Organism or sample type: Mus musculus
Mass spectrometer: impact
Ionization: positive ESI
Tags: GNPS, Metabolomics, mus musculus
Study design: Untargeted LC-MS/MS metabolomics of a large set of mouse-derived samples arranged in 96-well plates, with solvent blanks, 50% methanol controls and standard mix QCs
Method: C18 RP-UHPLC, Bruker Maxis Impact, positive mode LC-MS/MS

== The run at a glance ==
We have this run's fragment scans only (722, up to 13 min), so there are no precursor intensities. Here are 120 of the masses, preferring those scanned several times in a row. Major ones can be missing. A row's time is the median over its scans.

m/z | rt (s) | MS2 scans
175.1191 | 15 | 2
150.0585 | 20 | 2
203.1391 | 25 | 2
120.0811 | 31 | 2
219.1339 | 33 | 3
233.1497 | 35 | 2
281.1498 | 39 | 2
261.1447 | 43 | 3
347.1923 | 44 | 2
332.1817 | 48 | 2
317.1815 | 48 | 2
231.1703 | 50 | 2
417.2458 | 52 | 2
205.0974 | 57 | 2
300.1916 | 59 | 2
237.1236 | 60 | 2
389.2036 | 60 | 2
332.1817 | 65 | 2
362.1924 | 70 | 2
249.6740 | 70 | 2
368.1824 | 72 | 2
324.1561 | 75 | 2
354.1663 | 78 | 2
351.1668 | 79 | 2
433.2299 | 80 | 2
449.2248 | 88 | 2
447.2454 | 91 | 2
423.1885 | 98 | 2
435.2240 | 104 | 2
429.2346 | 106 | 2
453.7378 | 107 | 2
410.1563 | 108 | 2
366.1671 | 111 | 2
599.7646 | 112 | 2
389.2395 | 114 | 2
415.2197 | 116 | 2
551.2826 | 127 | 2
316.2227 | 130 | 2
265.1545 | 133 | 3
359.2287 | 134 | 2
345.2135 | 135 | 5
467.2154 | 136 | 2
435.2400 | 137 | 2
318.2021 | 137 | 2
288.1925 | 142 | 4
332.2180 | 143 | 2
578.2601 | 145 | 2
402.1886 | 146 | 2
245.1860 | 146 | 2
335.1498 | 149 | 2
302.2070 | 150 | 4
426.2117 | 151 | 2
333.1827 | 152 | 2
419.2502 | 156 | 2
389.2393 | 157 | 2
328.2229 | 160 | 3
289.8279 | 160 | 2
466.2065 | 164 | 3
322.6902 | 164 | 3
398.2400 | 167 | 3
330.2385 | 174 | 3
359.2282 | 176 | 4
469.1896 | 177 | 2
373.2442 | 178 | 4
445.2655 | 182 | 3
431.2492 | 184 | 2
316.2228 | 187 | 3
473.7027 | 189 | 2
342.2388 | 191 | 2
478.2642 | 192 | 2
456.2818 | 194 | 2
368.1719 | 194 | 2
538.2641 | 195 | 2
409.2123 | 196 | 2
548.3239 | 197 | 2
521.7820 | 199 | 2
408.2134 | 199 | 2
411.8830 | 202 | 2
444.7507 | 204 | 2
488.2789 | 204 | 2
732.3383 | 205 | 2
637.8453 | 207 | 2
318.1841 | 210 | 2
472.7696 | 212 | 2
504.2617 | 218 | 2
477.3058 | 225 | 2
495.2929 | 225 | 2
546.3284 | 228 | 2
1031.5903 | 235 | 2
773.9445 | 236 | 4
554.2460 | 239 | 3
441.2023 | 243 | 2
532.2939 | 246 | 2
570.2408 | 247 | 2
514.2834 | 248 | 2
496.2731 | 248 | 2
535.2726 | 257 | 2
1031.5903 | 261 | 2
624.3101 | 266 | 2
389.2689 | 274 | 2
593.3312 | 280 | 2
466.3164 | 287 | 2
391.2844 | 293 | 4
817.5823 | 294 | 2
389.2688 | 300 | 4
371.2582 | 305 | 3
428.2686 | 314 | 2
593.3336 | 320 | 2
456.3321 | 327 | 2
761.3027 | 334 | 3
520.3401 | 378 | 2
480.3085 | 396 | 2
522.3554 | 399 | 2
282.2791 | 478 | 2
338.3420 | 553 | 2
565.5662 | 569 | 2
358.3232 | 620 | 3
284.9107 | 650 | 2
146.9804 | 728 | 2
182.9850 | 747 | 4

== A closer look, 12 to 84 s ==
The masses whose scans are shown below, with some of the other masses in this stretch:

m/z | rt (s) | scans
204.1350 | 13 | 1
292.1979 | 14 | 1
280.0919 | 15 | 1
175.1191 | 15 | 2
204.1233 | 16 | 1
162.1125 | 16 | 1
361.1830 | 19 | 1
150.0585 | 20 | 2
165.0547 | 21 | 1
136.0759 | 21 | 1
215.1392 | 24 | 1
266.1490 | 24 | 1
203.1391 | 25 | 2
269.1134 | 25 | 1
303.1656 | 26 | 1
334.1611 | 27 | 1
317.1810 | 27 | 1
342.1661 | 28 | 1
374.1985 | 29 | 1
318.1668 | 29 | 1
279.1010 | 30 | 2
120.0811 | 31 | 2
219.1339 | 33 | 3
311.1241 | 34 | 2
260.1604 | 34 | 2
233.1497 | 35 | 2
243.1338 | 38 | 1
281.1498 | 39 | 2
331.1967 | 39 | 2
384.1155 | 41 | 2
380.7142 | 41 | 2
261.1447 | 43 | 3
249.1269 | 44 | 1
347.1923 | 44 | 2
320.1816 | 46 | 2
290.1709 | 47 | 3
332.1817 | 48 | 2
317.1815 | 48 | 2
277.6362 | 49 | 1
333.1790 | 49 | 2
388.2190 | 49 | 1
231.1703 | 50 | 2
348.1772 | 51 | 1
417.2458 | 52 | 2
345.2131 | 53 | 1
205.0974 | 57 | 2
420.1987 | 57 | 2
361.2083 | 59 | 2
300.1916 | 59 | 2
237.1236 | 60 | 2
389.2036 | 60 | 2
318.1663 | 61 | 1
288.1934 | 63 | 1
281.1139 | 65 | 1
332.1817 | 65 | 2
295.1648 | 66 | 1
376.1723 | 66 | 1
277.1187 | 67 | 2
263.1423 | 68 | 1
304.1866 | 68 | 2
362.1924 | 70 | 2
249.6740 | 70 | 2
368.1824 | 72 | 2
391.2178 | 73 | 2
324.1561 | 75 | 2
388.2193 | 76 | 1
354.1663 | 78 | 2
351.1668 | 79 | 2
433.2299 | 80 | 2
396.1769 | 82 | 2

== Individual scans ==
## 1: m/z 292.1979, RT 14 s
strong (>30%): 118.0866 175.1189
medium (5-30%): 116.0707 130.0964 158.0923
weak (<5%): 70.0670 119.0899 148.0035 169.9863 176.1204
Ranked ion formulas (unconfirmed): C11H26N5O4+, score 0.57. The first would be C11H25N5O4 as [M+H]+. If C11H26N5O4+: assigned ions: 175.1189 C6H15N4O2+, 158.0923 C6H12N3O2+, 118.0866 C5H12NO2+, 116.0707 C5H10NO2+.

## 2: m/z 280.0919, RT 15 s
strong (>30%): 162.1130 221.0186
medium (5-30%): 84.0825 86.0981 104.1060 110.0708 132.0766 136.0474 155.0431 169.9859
[M+Na]+ of C8H20NO6P; best candidate, uncertain: Glycero-3-phosphocholine, C[N+](C)(C)CCOP(=O)([O-])OCC(O)CO. This scan alone may not settle the call. (p = 0.60).
Peak assignments: 162.1130: C7H16NO3+; 221.0186: C5H11NaO6P+ (loss of C3H9N)
Structure candidates for C8H20NO6P [M+Na]+, most likely first: Glycero-3-phosphocholine, C[N+](C)(C)CCOP(=O)([O-])OCC(O)CO (60%); beta-glycerylphosphocholine, C[N+](C)(C)CCOP(=O)([O-])OC(CO)CO (11%); none of these (29%)

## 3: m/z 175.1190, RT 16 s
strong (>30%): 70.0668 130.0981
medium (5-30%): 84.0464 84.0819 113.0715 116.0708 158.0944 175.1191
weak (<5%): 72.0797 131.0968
Likely Arginine, NC(N)=NCCCC(N)C(=O)O (C6H14N4O2, [M+H]+). Some main peaks are unassigned, so the spectrum may be mixed.

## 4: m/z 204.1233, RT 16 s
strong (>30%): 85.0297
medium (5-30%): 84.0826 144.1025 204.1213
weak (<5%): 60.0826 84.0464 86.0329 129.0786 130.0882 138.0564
The ion is C9H18NO4+. This scan alone may not settle the call.

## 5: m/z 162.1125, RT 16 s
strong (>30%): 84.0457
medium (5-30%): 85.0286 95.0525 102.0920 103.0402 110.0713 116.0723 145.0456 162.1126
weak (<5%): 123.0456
The ion is C7H16NO3+. This scan alone may not settle the call.

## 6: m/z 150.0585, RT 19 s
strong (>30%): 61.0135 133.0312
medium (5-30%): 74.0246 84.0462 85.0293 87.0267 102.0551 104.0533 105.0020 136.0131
The ion is C5H12NO2S+. This scan alone may not settle the call. Some main peaks are unassigned, so the spectrum may be mixed.

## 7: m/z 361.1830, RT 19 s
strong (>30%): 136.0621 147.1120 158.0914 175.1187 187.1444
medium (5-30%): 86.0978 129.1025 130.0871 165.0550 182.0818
Tentative composition C13H25N6O6+. The call may need more than this one scan. (p = 0.65).
Peak assignments: 130.0871: C6H12NO2+; 136.0621: C5H6N5+; 147.1120: C6H15N2O2+; 165.0550: C9H9O3+; 175.1187: C6H15N4O2+; 182.0818: C9H12NO3+; 187.1444: C9H19N2O2+

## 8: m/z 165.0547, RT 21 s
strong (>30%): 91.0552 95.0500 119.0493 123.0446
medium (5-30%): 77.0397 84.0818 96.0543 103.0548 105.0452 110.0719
Mass differences fit C2H2O to 123.0446, CH2O2 to 119.0493, C2H2O3 to 91.0552. Small ions: 123.0446 C7H7O2+, 105.0452 C6H5N2+, 103.0548 C8H7+.

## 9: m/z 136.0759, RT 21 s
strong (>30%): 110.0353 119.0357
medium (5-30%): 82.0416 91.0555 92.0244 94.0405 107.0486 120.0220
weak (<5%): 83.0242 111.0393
The ion is C8H10NO+. This scan alone may not settle the call.

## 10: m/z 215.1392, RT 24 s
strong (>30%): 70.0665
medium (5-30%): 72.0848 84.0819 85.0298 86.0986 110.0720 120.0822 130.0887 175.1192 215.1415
Tentative composition C10H19N2O3+. This scan alone may not settle the call.

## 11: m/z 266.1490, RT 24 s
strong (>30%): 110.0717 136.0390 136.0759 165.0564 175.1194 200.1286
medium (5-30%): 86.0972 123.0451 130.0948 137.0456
Small ions: 110.0717 C5H8N3+.

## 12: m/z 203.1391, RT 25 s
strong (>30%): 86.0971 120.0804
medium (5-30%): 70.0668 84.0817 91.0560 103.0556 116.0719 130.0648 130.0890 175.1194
C9H19N2O3+; most likely C9H18N2O3 as [M+H]+. No structure assigned. This scan alone may not settle the call. (p = 0.93).
Peak assignments: 84.0817: C5H10N+; 86.0971: C5H12N+
Structure candidates for C9H18N2O3 [M+H]+, most likely first: Ala-Ile, CCC(C)C(NC(=O)C(C)N)C(=O)O (12%); Ala-Leu, CC(C)CC(NC(=O)C(C)N)C(=O)O (4%); none of these (84%)

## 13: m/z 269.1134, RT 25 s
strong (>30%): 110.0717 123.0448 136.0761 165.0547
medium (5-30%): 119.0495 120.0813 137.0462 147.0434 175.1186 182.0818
[M+H]+ of C12H16N2O5; a weak lead is Ser-Tyr, NC(CO)C(=O)NC(Cc1ccc(O)cc1)C(=O)O or something close to it. (p = 0.57). Class: Carboxylic acids and derivatives.
Peak assignments: 119.0495: C8H7O+; 123.0448: C7H7O2+; 147.0434: C9H7O2+; 165.0547: C9H9O3+; 182.0818: C9H12NO3+ (loss of C3H5NO2)

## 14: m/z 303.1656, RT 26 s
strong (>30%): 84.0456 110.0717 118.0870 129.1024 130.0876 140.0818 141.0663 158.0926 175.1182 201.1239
[M+H]+ of C12H22N4O5; a weak lead is Gln-Gly-Val, CC(C)C(NC(=O)CNC(=O)C(N)CCC(N)=O)C(=O)O or something close to it. (p = 0.52).
Peak assignments: 110.0717: C5H8N3+; 118.0870: C5H12NO2+; 140.0818: C6H10N3O+; 141.0663: C6H9N2O2+; 158.0926: C6H12N3O2+; 175.1182: C6H15N4O2+; 201.1239: C9H17N2O3+

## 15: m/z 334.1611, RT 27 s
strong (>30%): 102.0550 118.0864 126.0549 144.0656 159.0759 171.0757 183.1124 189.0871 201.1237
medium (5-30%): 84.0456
[M+H]+ of C13H23N3O7; a weak lead is Ser-Glu-Val, CC(C)C(NC(=O)C(CCC(=O)O)NC(=O)C(N)CO)C(=O)O or something close to it. (p = 0.56).
Peak assignments: 102.0550: C4H8NO2+; 118.0864: C5H12NO2+; 126.0549: C6H8NO2+; 144.0656: C6H10NO3+; 159.0759: C6H11N2O3+; 171.0757: C7H11N2O3+; 183.1124: C9H15N2O2+; 189.0871: C7H13N2O4+; 201.1237: C9H17N2O3+

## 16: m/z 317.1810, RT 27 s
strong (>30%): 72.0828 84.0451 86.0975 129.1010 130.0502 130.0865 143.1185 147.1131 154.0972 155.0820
Tentative composition C13H25N4O5+. (p = 0.89).
Peak assignments: 84.0451: C4H6NO+; 130.0502: C5H8NO3+; 130.0865: C6H12NO2+; 143.1185: C7H15N2O+; 147.1131: C6H15N2O2+; 154.0972: C7H12N3O+; 155.0820: C7H11N2O2+

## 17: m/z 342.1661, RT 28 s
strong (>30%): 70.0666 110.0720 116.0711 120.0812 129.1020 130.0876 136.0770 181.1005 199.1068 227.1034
Tentative composition C15H24N3O6+.

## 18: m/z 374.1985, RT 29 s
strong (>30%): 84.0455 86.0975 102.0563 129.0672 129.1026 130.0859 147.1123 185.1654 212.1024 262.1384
Small ions: 147.1123 C6H15N2O2+.

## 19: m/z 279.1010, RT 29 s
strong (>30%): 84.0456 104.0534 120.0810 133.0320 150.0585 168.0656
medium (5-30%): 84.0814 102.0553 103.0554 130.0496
Likely gamma-Glutamylmethionine, CSCCC(NC(=O)CCC(N)C(=O)O)C(=O)O (C10H18N2O5S, [M+H]+). (p = 0.78).
Peak assignments: 84.0814: C5H10N+; 102.0553: C4H8NO2+ from *CCC(N)C(=O)O; 104.0534: C4H10NS+; 130.0496: C5H8NO3+ from *C(=O)CCC(N)C(=O)O; 133.0320: C5H9O2S+ from *C(CCSC)C(=O)O; 150.0585: C5H12NO2S+ from *NC(CCSC)C(=O)O; 168.0656: C8H10NO3+
Structure candidates for C10H18N2O5S [M+H]+, most likely first: gamma-Glutamylmethionine, CSCCC(NC(=O)CCC(N)C(=O)O)C(=O)O (78%); none of these (22%)

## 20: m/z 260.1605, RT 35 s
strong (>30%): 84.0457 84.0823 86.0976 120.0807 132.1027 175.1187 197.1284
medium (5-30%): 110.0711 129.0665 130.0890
The ion is C11H22N3O4+. This scan alone may not settle the call.

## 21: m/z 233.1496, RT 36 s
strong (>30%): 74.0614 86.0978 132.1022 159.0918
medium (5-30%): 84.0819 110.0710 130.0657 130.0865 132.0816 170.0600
The ion is C10H21N2O4+. This scan alone may not settle the call.

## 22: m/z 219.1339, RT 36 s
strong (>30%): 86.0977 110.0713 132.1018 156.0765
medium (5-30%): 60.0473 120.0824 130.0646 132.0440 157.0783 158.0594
The ion is C9H19N2O4+. This scan alone may not settle the call.

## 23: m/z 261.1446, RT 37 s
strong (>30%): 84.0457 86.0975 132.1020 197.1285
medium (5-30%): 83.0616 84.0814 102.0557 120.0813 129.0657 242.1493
Tentative composition C11H21N2O5+. This scan alone may not settle the call.

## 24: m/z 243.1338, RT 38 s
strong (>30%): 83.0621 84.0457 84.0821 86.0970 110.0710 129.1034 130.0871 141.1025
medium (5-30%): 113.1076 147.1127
The ion is C11H19N2O4+. (p = 0.99).
Peak assignments: 86.0970: C5H12N+; 113.1076: C6H13N2+; 130.0871: C6H12NO2+; 141.1025: C7H13N2O+; 147.1127: C6H15N2O2+ (loss of C5H4O2)

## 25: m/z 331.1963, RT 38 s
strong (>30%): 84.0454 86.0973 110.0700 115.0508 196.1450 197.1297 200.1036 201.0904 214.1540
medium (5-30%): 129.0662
Small ions: 129.0662 C5H9N2O2+, 115.0508 C4H7N2O2+.

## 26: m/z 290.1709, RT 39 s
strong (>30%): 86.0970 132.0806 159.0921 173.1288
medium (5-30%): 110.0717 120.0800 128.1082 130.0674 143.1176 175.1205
Tentative composition C12H24N3O5+. (p = 0.69).
Peak assignments: 86.0970: C5H12N+; 110.0717: C5H8N3+; 132.0806: C9H10N+; 143.1176: C7H15N2O+; 159.0921: C10H11N2+; 173.1288: C8H17N2O2+

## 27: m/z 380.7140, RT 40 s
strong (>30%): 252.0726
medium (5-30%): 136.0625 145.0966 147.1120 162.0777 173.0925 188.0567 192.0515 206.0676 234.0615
Small ions: 173.0925 C7H13N2O3+, 162.0777 C7H8N5+.

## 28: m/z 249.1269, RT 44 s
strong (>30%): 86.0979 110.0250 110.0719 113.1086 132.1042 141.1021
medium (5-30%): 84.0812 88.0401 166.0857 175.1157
Tentative composition C10H21N2O3S+. (p = 0.60). Class: Carboxylic acids and derivatives.
Peak assignments: 84.0812: C5H10N+; 88.0401: C3H6NO2+; 141.1021: C7H13N2O+; 166.0857: C9H12NO2+; 175.1157: C9H19OS+ (loss of CH2N2O2)

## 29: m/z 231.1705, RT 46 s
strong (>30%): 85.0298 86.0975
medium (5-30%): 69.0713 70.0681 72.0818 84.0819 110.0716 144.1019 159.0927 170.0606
C11H23N2O3+; most likely C11H22N2O3 as [M+H]+. No structure assigned. (p = 0.92). Class: Carboxylic acids and derivatives. This scan alone may not settle the call.
Peak assignments: 72.0818: C4H10N+; 86.0975: C5H12N+; 144.1019: C7H14NO2+ (loss of C4H9NO)

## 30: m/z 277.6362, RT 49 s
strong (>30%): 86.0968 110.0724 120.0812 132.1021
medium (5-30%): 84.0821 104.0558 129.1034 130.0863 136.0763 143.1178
No confident match or formula.

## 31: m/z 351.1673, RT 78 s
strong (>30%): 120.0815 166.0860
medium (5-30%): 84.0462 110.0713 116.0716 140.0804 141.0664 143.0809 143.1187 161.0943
C16H23N4O5+; most likely C16H22N4O5 as [M+H]+. No structure assigned. (p = 0.83).
Peak assignments: 110.0713: C5H8N3+; 116.0716: C5H10NO2+; 141.0664: C6H9N2O2+; 143.0809: C6H11N2O2+; 143.1187: C7H15N2O+; 166.0860: C9H12NO2+

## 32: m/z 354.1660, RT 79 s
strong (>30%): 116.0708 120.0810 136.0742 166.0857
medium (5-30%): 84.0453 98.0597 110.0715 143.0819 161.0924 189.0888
C16H24N3O6+; most likely C16H23N3O6 as [M+H]+. No structure assigned. (p = 0.90).
Peak assignments: 84.0453: C4H6NO+; 98.0597: C5H8NO+; 110.0715: C5H8N3+; 116.0708: C5H10NO2+; 143.0819: C6H11N2O2+; 161.0924: C6H13N2O3+; 166.0857: C9H12NO2+

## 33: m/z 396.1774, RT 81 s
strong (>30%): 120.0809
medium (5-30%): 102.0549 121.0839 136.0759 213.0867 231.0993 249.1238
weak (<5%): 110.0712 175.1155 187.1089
[M+H]+ of C18H25N3O7; a weak lead is Phe-Glu-Thr, CC(O)C(NC(=O)C(CCC(=O)O)NC(=O)C(N)Cc1ccccc1)C(=O)O or something close to it. (p = 0.52).
Peak assignments: 102.0549: C4H8NO2+; 110.0712: C5H8N3+; 213.0867: C9H13N2O4+; 249.1238: C13H17N2O3+
Structure candidates for C18H25N3O7 [M+H]+, most likely first: Phe-Glu-Thr, CC(O)C(NC(=O)C(CCC(=O)O)NC(=O)C(N)Cc1ccccc1)C(=O)O (40%); Glu-Phe-Thr, CC(O)C(NC(=O)C(Cc1ccccc1)NC(=O)C(N)CCC(=O)O)C(=O)O (20%); none of these (40%)

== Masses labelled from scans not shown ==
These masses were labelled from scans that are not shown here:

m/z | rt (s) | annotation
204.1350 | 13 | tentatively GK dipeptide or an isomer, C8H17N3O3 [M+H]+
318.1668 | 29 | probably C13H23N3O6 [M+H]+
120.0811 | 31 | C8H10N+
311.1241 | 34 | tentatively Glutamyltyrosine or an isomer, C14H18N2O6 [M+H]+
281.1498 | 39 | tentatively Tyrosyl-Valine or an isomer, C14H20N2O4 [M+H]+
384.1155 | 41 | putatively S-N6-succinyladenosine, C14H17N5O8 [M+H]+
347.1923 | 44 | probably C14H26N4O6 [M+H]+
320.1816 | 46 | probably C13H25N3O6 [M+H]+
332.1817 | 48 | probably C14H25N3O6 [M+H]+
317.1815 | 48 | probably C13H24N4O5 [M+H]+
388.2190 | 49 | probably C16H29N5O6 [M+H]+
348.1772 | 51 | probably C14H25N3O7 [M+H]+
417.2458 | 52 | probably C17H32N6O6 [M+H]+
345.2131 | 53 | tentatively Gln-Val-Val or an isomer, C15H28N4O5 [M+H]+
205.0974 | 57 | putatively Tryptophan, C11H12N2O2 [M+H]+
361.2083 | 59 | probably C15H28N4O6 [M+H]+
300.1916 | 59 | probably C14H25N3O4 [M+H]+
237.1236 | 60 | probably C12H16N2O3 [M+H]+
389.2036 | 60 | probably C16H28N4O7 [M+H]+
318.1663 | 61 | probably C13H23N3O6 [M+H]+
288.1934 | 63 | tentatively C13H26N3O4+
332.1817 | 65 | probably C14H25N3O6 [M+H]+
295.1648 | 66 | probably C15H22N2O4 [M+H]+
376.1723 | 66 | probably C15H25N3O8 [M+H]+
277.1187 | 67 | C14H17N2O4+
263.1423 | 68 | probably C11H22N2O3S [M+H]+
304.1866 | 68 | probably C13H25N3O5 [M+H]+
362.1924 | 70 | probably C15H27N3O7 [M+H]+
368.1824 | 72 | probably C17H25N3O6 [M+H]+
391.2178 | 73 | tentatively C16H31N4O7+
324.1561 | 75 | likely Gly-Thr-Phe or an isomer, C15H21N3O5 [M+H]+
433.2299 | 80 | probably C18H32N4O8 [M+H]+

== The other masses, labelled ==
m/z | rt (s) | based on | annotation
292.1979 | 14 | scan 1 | unknown
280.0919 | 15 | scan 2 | tentatively Glycero-3-phosphocholine, C8H20NO6P [M+Na]+
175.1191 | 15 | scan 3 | likely Arginine, C6H14N4O2 [M+H]+ (the spectrum may be mixed)
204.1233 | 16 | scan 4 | probably C9H18NO4+
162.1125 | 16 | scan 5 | probably C7H16NO3+
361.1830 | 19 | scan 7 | tentatively C13H25N6O6+
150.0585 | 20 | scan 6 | probably C5H12NO2S+ (the spectrum may be mixed)
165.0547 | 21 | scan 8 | unknown
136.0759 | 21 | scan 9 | probably C8H10NO+
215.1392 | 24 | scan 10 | tentatively C10H19N2O3+
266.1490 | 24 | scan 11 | unknown
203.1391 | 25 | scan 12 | probably C9H18N2O3 [M+H]+
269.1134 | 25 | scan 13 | tentatively Ser-Tyr or an isomer, C12H16N2O5 [M+H]+
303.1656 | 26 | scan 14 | tentatively Gln-Gly-Val or an isomer, C12H22N4O5 [M+H]+
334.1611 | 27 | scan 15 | tentatively Ser-Glu-Val or an isomer, C13H23N3O7 [M+H]+
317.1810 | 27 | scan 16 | tentatively C13H25N4O5+
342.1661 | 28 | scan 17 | tentatively C15H24N3O6+
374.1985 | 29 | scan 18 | unknown
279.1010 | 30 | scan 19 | likely gamma-Glutamylmethionine, C10H18N2O5S [M+H]+
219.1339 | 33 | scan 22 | probably C9H19N2O4+
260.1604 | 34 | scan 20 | probably C11H22N3O4+
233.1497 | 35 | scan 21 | probably C10H21N2O4+
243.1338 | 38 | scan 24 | C11H19N2O4+
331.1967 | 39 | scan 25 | unknown
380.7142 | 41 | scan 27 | unknown
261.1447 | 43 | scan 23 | tentatively C11H21N2O5+
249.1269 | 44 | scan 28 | tentatively C10H21N2O3S+
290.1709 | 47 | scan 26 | tentatively C12H24N3O5+
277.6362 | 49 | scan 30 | unknown
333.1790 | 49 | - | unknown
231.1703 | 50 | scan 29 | probably C11H22N2O3 [M+H]+
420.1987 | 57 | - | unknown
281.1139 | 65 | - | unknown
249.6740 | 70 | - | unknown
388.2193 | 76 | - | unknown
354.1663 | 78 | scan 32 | probably C16H23N3O6 [M+H]+
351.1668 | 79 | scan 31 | probably C16H22N4O5 [M+H]+
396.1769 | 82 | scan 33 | tentatively Phe-Glu-Thr or an isomer, C18H25N3O7 [M+H]+